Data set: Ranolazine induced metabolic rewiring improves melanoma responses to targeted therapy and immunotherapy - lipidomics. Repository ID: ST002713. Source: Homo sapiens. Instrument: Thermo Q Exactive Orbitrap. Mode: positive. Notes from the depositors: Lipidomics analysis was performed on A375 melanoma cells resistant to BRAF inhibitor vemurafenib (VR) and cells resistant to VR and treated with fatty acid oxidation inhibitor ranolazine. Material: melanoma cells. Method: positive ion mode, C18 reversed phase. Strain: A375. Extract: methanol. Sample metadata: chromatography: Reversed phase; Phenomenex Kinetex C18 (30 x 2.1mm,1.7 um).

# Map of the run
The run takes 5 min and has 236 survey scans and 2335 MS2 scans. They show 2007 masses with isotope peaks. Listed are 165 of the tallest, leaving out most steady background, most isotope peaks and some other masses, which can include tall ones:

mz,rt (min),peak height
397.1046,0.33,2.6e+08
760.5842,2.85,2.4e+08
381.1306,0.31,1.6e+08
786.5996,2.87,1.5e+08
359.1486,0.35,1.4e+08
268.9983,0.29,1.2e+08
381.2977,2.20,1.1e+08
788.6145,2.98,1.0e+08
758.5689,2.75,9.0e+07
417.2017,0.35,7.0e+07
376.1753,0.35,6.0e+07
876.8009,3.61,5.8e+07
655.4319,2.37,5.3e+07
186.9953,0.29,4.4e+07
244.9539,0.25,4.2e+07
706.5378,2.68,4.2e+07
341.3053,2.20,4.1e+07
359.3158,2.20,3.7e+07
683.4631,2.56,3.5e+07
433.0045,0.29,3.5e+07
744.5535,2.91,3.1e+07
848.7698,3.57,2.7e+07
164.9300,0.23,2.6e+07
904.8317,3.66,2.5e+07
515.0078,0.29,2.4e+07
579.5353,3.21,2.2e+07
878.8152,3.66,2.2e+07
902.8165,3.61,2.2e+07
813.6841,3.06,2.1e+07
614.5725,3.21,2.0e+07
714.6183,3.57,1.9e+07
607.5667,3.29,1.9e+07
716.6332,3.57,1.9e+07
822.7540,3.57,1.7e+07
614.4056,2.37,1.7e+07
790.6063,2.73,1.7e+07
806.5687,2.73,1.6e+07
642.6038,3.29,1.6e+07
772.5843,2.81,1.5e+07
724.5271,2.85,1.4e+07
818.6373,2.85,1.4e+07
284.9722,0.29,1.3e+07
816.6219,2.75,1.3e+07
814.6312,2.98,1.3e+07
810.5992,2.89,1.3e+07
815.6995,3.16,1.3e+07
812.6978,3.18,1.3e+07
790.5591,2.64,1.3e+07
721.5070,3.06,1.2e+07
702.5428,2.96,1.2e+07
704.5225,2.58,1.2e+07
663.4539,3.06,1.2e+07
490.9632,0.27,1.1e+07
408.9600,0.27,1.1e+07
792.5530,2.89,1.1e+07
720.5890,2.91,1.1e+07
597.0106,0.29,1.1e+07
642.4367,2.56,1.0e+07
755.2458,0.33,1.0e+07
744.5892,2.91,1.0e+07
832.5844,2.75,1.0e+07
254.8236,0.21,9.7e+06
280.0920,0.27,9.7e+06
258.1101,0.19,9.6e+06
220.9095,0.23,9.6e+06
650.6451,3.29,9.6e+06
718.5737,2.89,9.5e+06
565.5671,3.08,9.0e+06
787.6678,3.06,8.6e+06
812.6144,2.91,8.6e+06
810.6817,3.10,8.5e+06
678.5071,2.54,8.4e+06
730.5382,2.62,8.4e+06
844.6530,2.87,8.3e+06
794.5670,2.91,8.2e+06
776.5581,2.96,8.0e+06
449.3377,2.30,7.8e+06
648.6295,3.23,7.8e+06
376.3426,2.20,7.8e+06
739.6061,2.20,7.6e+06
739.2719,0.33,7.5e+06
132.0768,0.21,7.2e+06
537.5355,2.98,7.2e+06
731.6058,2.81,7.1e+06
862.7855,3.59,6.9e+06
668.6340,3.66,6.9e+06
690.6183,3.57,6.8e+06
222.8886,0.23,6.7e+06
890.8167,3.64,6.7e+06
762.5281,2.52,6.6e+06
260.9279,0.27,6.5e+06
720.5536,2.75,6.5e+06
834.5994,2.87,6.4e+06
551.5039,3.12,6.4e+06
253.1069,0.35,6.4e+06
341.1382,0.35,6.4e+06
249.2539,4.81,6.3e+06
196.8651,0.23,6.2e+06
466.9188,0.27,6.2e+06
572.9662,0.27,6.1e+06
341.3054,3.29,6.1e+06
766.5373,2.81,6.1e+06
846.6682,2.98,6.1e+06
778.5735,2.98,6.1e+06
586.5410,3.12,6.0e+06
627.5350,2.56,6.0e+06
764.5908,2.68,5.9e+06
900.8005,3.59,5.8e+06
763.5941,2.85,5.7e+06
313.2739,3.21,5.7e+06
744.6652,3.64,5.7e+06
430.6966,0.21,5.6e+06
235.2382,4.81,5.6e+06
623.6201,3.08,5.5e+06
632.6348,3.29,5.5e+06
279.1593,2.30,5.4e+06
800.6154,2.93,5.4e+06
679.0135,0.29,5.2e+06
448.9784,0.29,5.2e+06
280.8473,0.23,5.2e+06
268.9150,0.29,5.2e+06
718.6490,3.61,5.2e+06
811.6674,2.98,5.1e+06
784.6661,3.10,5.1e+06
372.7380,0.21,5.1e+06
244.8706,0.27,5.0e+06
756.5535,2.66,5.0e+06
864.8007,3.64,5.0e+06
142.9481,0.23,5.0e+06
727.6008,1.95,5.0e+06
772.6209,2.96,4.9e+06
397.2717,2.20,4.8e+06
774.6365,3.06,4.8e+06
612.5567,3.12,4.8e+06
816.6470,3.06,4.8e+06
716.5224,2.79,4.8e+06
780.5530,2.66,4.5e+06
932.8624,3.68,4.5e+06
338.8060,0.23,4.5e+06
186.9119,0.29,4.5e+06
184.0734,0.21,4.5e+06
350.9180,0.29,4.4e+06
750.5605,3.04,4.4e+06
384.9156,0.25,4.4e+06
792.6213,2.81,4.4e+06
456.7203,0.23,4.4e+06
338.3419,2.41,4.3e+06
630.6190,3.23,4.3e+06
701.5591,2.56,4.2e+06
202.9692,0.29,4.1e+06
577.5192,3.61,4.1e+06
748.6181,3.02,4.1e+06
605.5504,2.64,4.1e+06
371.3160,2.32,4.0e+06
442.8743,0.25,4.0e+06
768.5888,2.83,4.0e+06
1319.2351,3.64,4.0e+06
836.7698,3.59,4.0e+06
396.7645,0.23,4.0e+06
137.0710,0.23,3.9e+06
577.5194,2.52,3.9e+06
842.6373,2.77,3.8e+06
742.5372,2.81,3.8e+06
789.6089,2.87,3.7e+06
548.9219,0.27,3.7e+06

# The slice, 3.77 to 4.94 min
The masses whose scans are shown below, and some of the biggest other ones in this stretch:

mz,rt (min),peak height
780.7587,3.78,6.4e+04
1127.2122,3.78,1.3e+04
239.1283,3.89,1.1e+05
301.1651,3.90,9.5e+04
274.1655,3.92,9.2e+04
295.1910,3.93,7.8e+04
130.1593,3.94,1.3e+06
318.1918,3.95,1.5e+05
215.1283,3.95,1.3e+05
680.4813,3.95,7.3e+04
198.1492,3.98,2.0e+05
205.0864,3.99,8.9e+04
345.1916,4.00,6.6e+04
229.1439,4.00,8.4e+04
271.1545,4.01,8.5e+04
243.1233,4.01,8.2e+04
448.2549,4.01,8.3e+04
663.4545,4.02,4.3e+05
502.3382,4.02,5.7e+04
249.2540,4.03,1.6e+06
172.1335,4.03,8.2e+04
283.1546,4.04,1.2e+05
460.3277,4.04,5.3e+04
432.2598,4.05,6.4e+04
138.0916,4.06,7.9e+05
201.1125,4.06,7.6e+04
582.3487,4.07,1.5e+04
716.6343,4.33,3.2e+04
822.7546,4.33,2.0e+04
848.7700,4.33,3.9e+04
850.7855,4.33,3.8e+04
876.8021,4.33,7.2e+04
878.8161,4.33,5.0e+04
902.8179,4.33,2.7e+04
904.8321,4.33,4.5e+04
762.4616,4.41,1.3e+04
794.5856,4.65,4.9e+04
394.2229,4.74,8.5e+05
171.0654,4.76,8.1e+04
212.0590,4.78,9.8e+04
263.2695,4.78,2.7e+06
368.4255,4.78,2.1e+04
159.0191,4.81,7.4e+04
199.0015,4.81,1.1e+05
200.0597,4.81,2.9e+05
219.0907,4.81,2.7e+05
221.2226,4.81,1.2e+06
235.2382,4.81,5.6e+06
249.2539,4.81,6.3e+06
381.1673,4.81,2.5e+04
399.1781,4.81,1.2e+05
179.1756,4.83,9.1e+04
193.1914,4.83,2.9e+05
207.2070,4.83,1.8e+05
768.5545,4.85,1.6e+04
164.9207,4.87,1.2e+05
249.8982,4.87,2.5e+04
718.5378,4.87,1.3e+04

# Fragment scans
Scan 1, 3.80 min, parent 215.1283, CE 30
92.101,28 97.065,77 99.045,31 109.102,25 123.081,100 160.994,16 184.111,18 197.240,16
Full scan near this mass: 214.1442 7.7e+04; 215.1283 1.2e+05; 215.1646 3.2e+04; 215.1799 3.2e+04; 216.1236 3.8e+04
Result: Tentative composition C11H19O4+. The spectrum may be mixed.
Peaks:
123.081 = C8H11O+ (C3H8O3 lost)
109.102 = C8H13+ (C3H6O4 lost)
99.045 = C5H7O2+ (C6H12O2 lost)
97.065 = C6H9O+ (C5H10O3 lost)
Ranked candidates for C11H18O4 [M+H]+:
COC1OC2(C)CC3CCCCC31OO2 (0.06)
2-((1S)-1-Hydroxypentyl)-4-methoxy-2,3-dihydropyran-6-one, CCCCC(O)C1CC(OC)=CC(=O)O1 (0.04)
other (0.90)

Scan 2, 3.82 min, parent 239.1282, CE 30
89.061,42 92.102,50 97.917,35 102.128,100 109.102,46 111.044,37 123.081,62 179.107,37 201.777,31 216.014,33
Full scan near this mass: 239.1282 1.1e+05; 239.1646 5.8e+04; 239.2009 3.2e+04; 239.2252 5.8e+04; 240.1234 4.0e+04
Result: Tentative composition C13H19O4+. May be an in-source fragment. The spectrum may be mixed.
Peaks:
123.081 = C8H11O+ (C5H8O3 lost)
111.044 = C6H7O2+ (C7H12O2 lost)
109.102 = C8H13+ (C5H6O4 lost)
89.061 = C4H9O2+ (C9H10O2 lost)

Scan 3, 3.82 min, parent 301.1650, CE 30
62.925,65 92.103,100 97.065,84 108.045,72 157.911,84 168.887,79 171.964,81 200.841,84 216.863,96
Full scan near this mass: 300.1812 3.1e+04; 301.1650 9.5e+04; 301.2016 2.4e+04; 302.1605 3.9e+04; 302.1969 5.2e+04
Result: Tentative composition C15H25O6+. Another ion of the same compound would help confirm this. Much of the strong signal is not assigned to this ion.

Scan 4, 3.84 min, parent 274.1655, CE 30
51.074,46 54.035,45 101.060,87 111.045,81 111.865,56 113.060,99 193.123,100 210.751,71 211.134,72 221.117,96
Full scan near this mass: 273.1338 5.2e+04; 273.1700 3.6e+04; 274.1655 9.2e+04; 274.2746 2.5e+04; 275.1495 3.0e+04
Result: Tentative composition C13H24NO5+. A better scan would help confirm this.

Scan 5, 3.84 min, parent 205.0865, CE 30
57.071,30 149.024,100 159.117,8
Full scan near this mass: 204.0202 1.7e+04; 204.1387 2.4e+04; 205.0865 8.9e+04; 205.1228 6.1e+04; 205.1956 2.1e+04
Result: Tentatively Monobutyl phthalate, CCCCOC(=O)c1ccccc1C(=O)O (C12H14O4, [M+H-H2O]+). The spectrum may be mixed.
Peaks:
149.024 = C8H5O3+ (C4H8 lost)
57.071 = C4H9+ (C8H4O3 lost)
Ranked candidates for C12H14O4 [M+H-H2O]+:
Monobutyl phthalate, CCCCOC(=O)c1ccccc1C(=O)O (0.51)
other (0.49)

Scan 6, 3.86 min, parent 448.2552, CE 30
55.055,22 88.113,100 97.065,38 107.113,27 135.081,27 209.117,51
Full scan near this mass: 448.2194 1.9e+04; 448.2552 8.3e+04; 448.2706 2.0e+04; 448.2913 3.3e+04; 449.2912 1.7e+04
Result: By mass alone: 97.065 C6H9O+, 88.113 C5H14N+. Formula: undetermined. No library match. The spectrum may be mixed.

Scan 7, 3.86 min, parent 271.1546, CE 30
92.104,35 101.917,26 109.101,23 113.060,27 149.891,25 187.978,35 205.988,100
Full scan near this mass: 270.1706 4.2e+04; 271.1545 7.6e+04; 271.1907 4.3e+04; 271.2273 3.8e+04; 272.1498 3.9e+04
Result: Tentative composition C14H23O5+. Another ion of the same compound would help confirm this. Much of the strong signal is not assigned to this ion. The spectrum may be mixed.

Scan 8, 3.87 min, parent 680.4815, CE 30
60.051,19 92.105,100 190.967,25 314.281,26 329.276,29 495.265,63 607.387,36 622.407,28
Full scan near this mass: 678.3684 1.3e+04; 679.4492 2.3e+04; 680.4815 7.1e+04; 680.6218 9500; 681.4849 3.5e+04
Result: Ion formula C42H67NO4P+; adduct and structure open. Another ion of the same compound would help confirm this. Much of the strong signal is not assigned to this ion.

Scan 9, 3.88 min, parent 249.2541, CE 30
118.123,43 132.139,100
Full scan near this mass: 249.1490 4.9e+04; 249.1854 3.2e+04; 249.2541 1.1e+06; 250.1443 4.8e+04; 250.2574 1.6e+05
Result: By mass alone: 132.139 C7H18NO+, 118.123 C6H16NO+. Formula: undetermined. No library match.

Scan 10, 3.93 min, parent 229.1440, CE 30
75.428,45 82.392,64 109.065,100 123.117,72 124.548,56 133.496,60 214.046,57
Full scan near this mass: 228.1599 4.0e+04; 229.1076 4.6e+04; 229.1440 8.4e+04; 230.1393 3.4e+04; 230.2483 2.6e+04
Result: Tentative composition C12H21O4+. Much of the strong signal is not assigned to this ion. The spectrum may be mixed.

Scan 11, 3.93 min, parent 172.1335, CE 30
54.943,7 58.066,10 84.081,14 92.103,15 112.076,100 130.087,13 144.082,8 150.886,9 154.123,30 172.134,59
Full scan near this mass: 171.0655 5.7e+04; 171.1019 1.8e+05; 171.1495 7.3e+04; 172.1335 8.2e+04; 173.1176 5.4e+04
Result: C9H18NO2+; most likely C9H17NO2 as [M+H]+. No structure assigned.
Peaks:
172.134 = C9H18NO2+ precursor
154.123 = C9H16NO+ (H2O lost)
130.087 = C6H12NO2+ (C3H6 lost)
112.076 = C6H10NO+ (C3H8O lost)
84.081 = C5H10N+ (C4H8O2 lost)
58.066 = C3H8N+ (C6H10O2 lost)

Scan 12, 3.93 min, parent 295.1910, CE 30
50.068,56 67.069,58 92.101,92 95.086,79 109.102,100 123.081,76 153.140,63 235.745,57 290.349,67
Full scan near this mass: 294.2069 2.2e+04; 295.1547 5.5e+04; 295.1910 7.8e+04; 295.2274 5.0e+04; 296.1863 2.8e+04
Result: Tentative composition C17H27O4+. Much of the strong signal is not assigned to this ion. The spectrum may be mixed.

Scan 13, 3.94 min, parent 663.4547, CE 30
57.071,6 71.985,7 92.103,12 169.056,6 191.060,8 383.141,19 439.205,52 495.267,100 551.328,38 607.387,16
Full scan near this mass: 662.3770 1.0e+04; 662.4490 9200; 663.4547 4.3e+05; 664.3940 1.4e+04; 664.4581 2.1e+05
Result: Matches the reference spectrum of Tris(2,4-di-tert-butylphenyl)phosphate. Formula C42H63O4P, ion [M+H]+, structure CC(C)(C)c1ccc(OP(=O)(Oc2ccc(C(C)(C)C)cc2C(C)(C)C)Oc2ccc(C(C)(C)C)cc2C(C)(C)C)c(C(C)(C)C)c1.
Peaks:
495.267 = C30H40O4P+ (C12H24 lost)
439.205 = C26H32O4P+

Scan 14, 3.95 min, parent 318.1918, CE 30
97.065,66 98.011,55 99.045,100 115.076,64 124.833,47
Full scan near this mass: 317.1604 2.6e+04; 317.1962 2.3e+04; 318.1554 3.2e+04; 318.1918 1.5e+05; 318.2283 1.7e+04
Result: Tentative composition C15H28NO6+.
Peaks:
115.076 = C6H11O2+
99.045 = C5H7O2+
97.065 = C6H9O+

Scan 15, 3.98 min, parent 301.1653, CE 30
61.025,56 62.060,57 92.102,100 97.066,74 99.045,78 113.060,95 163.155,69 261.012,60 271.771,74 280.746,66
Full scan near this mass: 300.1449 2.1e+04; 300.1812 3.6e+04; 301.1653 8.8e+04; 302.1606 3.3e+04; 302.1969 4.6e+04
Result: Tentative composition C15H25O6+. Another ion of the same compound would help confirm this. Much of the strong signal is not assigned to this ion.

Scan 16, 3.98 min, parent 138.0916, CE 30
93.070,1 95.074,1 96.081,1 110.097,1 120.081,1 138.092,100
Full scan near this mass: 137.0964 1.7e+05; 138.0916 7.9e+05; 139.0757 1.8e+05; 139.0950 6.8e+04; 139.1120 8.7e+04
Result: Ion formula C8H12NO+; adduct and structure open.
Peaks:
138.092 = C8H12NO+ precursor
120.081 = C8H10N+ (H2O lost)
110.097 = C7H12N+ (CO lost)
96.081 = C6H10N+ (C2H2O lost)
93.070 = C7H9+ (CH3NO lost)

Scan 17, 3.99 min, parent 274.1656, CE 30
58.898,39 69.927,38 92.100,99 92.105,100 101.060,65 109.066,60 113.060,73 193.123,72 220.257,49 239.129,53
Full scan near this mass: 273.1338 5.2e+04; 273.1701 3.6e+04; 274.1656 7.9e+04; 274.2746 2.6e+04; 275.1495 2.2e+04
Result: Ion formula C13H24NO5+; adduct and structure open. A better scan would help confirm this.

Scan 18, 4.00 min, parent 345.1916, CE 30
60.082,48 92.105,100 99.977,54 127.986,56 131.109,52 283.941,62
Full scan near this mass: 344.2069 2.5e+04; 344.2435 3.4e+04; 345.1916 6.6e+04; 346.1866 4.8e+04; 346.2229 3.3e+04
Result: Tentative composition C17H29O7+. Another ion of the same compound would help confirm this. Much of the strong signal is not assigned to this ion. The spectrum may be mixed.

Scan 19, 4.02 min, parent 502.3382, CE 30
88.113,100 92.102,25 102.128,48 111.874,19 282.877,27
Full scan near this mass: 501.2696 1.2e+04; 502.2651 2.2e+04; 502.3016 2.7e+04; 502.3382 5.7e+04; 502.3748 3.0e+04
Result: By mass alone: 102.128 C6H16N+, 88.113 C5H14N+. Tentative formulas, best first: C26H48NO8+ 0.39. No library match. The spectrum may be mixed.

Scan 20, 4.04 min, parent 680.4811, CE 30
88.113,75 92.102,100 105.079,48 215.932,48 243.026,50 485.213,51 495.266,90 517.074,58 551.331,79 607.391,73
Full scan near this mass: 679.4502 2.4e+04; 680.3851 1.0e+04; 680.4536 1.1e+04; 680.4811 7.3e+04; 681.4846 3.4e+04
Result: Ion formula C42H67NO4P+; adduct and structure open. Another ion of the same compound would help confirm this.

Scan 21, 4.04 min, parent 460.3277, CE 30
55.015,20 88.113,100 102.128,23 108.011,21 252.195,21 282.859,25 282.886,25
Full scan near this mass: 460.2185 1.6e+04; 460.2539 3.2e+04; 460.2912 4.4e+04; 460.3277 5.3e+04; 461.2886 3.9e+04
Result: By mass alone: 102.128 C6H16N+, 88.113 C5H14N+. Formula: undetermined. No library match. The spectrum may be mixed.

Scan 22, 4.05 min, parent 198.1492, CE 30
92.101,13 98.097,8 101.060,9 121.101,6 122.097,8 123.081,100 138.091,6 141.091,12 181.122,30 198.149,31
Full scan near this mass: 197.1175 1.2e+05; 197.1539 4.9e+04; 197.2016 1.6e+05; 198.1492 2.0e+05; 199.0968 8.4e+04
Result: Ion formula C11H20NO2+; adduct and structure open.
Peaks:
198.149 = C11H20NO2+ precursor
141.091 = C8H13O2+ (C3H7N lost)
138.091 = C8H12NO+ (C3H8O lost)
123.081 = C8H11O+ (C3H9NO lost)
122.097 = C8H12N+ (C3H8O2 lost)
121.101 = C9H13+ (C2H7NO2 lost)
101.060 = C5H9O2+ (C6H11N lost)
98.097 = C6H12N+ (C5H8O2 lost)

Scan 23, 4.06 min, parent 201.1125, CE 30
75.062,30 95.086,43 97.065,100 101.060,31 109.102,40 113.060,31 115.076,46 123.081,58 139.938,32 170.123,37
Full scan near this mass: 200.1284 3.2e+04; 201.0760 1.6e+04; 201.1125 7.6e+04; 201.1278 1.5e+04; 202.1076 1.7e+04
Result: Ion formula C10H17O4+; adduct and structure open.
Peaks:
123.081 = C8H11O+ (C2H6O3 lost)
115.076 = C6H11O2+ (C4H6O2 lost)
113.060 = C6H9O2+ (C4H8O2 lost)
109.102 = C8H13+ (C2H4O4 lost)
101.060 = C5H9O2+ (C5H8O2 lost)
97.065 = C6H9O+ (C4H8O3 lost)
95.086 = C7H11+ (C3H6O4 lost)

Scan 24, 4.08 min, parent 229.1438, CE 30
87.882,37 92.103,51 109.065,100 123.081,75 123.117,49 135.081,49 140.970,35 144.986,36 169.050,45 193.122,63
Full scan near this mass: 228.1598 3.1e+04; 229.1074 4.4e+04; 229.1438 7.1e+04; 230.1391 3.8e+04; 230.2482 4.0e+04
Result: Tentative composition C12H21O4+. The spectrum may be mixed.
Peaks:
135.081 = C9H11O+
123.117 = C9H15+ (C3H6O4 lost)
123.081 = C8H11O+ (C4H10O3 lost)
109.065 = C7H9O+ (C5H12O3 lost)

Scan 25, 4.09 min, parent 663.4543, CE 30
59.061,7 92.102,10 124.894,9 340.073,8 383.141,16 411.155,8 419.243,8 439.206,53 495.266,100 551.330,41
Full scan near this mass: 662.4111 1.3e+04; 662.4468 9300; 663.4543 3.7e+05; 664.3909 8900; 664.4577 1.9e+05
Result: Ion formula C42H64O4P+; adduct and structure open. A better scan would help confirm this.

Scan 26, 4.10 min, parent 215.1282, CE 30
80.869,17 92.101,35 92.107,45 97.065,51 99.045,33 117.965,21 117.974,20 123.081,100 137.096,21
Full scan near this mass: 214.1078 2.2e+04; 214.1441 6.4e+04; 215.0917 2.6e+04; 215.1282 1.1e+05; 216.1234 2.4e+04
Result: C11H19O4+; most likely C11H18O4 as [M+H]+. No structure assigned. A better scan would help confirm this.
Peaks:
137.096 = C9H13O+ (C2H6O3 lost)
123.081 = C8H11O+ (C3H8O3 lost)
99.045 = C5H7O2+ (C6H12O2 lost)
97.065 = C6H9O+ (C5H10O3 lost)

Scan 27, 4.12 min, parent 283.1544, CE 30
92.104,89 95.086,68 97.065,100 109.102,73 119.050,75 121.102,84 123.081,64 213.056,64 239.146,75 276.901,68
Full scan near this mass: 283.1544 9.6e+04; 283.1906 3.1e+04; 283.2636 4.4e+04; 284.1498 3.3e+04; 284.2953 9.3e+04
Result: Tentative composition C15H23O5+. The spectrum may be mixed.
Peaks:
123.081 = C8H11O+ (C7H12O4 lost)
121.102 = C9H13+ (C6H10O5 lost)
119.050 = C8H7O+ (C7H16O4 lost)
109.102 = C8H13+ (C7H10O5 lost)
97.065 = C6H9O+ (C9H14O4 lost)
95.086 = C7H11+ (C8H12O5 lost)
Ranked candidates for C15H22O5 [M+H]+:
CCCCC(C)CCCC1=C(O)C(=CC(=O)O)OC1=O (0.12)
other (0.88)

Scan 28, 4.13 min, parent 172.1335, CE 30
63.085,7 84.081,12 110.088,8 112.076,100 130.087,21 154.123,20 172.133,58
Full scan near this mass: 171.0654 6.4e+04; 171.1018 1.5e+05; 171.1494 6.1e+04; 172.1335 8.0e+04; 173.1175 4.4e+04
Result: C9H18NO2+; most likely C9H17NO2 as [M+H]+. No structure assigned.
Peaks:
172.133 = C9H18NO2+ precursor
154.123 = C9H16NO+ (H2O lost)
130.087 = C6H12NO2+ (C3H6 lost)
112.076 = C6H10NO+ (C3H8O lost)
84.081 = C5H10N+ (C4H8O2 lost)

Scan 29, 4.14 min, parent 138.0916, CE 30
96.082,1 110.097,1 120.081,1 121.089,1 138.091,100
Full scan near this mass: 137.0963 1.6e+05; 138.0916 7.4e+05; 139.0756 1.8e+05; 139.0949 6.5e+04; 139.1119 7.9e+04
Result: Ion formula C8H12NO+; adduct and structure open.
Peaks:
138.091 = C8H12NO+ precursor
121.089 = C8H11N+•
120.081 = C8H10N+ (H2O lost)
110.097 = C7H12N+ (CO lost)
96.082 = C6H10N+ (C2H2O lost)

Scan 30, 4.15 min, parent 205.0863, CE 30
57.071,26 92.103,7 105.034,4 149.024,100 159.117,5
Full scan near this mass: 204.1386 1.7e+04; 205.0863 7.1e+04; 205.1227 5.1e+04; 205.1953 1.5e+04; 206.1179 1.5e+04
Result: Ion formula C12H13O3+; adduct and structure open.
Peaks:
149.024 = C8H5O3+ (C4H8 lost)
105.034 = C7H5O+ (C5H8O2 lost)
57.071 = C4H9+ (C8H4O3 lost)

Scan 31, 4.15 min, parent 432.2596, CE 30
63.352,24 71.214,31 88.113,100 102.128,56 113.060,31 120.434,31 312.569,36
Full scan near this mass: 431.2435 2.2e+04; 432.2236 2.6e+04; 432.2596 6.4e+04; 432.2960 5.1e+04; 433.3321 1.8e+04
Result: Tentative composition C21H38NO8+. The spectrum may be mixed.
Peaks:
113.060 = C6H9O2+
102.128 = C6H16N+
88.113 = C5H14N+

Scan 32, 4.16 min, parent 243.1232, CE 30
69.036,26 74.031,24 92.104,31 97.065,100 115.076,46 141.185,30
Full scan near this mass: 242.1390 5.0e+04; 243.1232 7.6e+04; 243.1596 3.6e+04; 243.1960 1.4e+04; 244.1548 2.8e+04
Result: Neutral losses: C6H10O4 to 97.065. By mass alone: 97.065 C6H9O+. Formula: undetermined. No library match.

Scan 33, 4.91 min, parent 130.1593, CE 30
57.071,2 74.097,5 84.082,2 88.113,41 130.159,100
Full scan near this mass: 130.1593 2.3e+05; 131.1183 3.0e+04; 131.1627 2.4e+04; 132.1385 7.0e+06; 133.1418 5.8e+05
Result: Ion formula C8H20N+; adduct and structure open. Likely class: Organonitrogen compounds.
Peaks:
130.159 = C8H20N+ precursor
88.113 = C5H14N+ (C3H6 lost)
74.097 = C4H12N+ (C4H8 lost)
57.071 = C4H9+ (C4H11N lost)

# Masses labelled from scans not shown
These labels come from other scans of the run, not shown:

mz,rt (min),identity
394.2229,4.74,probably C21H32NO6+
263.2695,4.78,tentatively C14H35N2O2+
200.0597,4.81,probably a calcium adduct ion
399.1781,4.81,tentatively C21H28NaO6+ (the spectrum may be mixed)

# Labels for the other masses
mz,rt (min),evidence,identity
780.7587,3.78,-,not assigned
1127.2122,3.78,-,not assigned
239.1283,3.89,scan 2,tentatively C13H19O4+ (the spectrum may be mixed)
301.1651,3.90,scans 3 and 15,tentatively C15H25O6+ (the spectrum may be mixed)
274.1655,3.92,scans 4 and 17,tentatively C13H24NO5+
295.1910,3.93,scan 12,tentatively C17H27O4+ (the spectrum may be mixed)
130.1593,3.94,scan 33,C8H20N+
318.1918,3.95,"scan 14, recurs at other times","tentatively C15H28NO6+ (perhaps background, or a peak's tail)"
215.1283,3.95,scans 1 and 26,probably C11H18O4 [M+H]+
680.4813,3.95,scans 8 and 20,probably C42H67NO4P+ (the spectrum may be mixed)
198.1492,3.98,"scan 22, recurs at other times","C11H20NO2+ (perhaps background, or a peak's tail)"
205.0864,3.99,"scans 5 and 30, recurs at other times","tentatively Monobutyl phthalate, C12H14O4 [M+H-H2O]+ (the spectrum may be mixed), usually a lab contaminant (perhaps background, or a peak's tail)"
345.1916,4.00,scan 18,tentatively C17H29O7+ (the spectrum may be mixed)
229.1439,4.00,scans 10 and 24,tentatively C12H21O4+ (the spectrum may be mixed)
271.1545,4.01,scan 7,tentatively C14H23O5+ (the spectrum may be mixed)
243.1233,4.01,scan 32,not assigned
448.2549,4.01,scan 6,not assigned
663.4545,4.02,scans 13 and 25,"putatively Tris(2,4-di-tert-butylphenyl)phosphate, C42H63O4P [M+H]+, usually a lab contaminant"
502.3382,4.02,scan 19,not assigned
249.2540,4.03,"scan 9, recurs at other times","not assigned (perhaps background, or a peak's tail)"
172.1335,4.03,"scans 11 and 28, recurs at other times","probably C9H17NO2 [M+H]+ (perhaps background, or a peak's tail)"
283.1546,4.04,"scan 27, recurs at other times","tentatively C15H23O5+ (the spectrum may be mixed) (perhaps background, or a peak's tail)"
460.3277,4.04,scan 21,not assigned
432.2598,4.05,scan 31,tentatively C21H38NO8+ (the spectrum may be mixed)
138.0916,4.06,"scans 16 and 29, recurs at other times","C8H12NO+ (perhaps background, or a peak's tail)"
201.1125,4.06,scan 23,C10H17O4+
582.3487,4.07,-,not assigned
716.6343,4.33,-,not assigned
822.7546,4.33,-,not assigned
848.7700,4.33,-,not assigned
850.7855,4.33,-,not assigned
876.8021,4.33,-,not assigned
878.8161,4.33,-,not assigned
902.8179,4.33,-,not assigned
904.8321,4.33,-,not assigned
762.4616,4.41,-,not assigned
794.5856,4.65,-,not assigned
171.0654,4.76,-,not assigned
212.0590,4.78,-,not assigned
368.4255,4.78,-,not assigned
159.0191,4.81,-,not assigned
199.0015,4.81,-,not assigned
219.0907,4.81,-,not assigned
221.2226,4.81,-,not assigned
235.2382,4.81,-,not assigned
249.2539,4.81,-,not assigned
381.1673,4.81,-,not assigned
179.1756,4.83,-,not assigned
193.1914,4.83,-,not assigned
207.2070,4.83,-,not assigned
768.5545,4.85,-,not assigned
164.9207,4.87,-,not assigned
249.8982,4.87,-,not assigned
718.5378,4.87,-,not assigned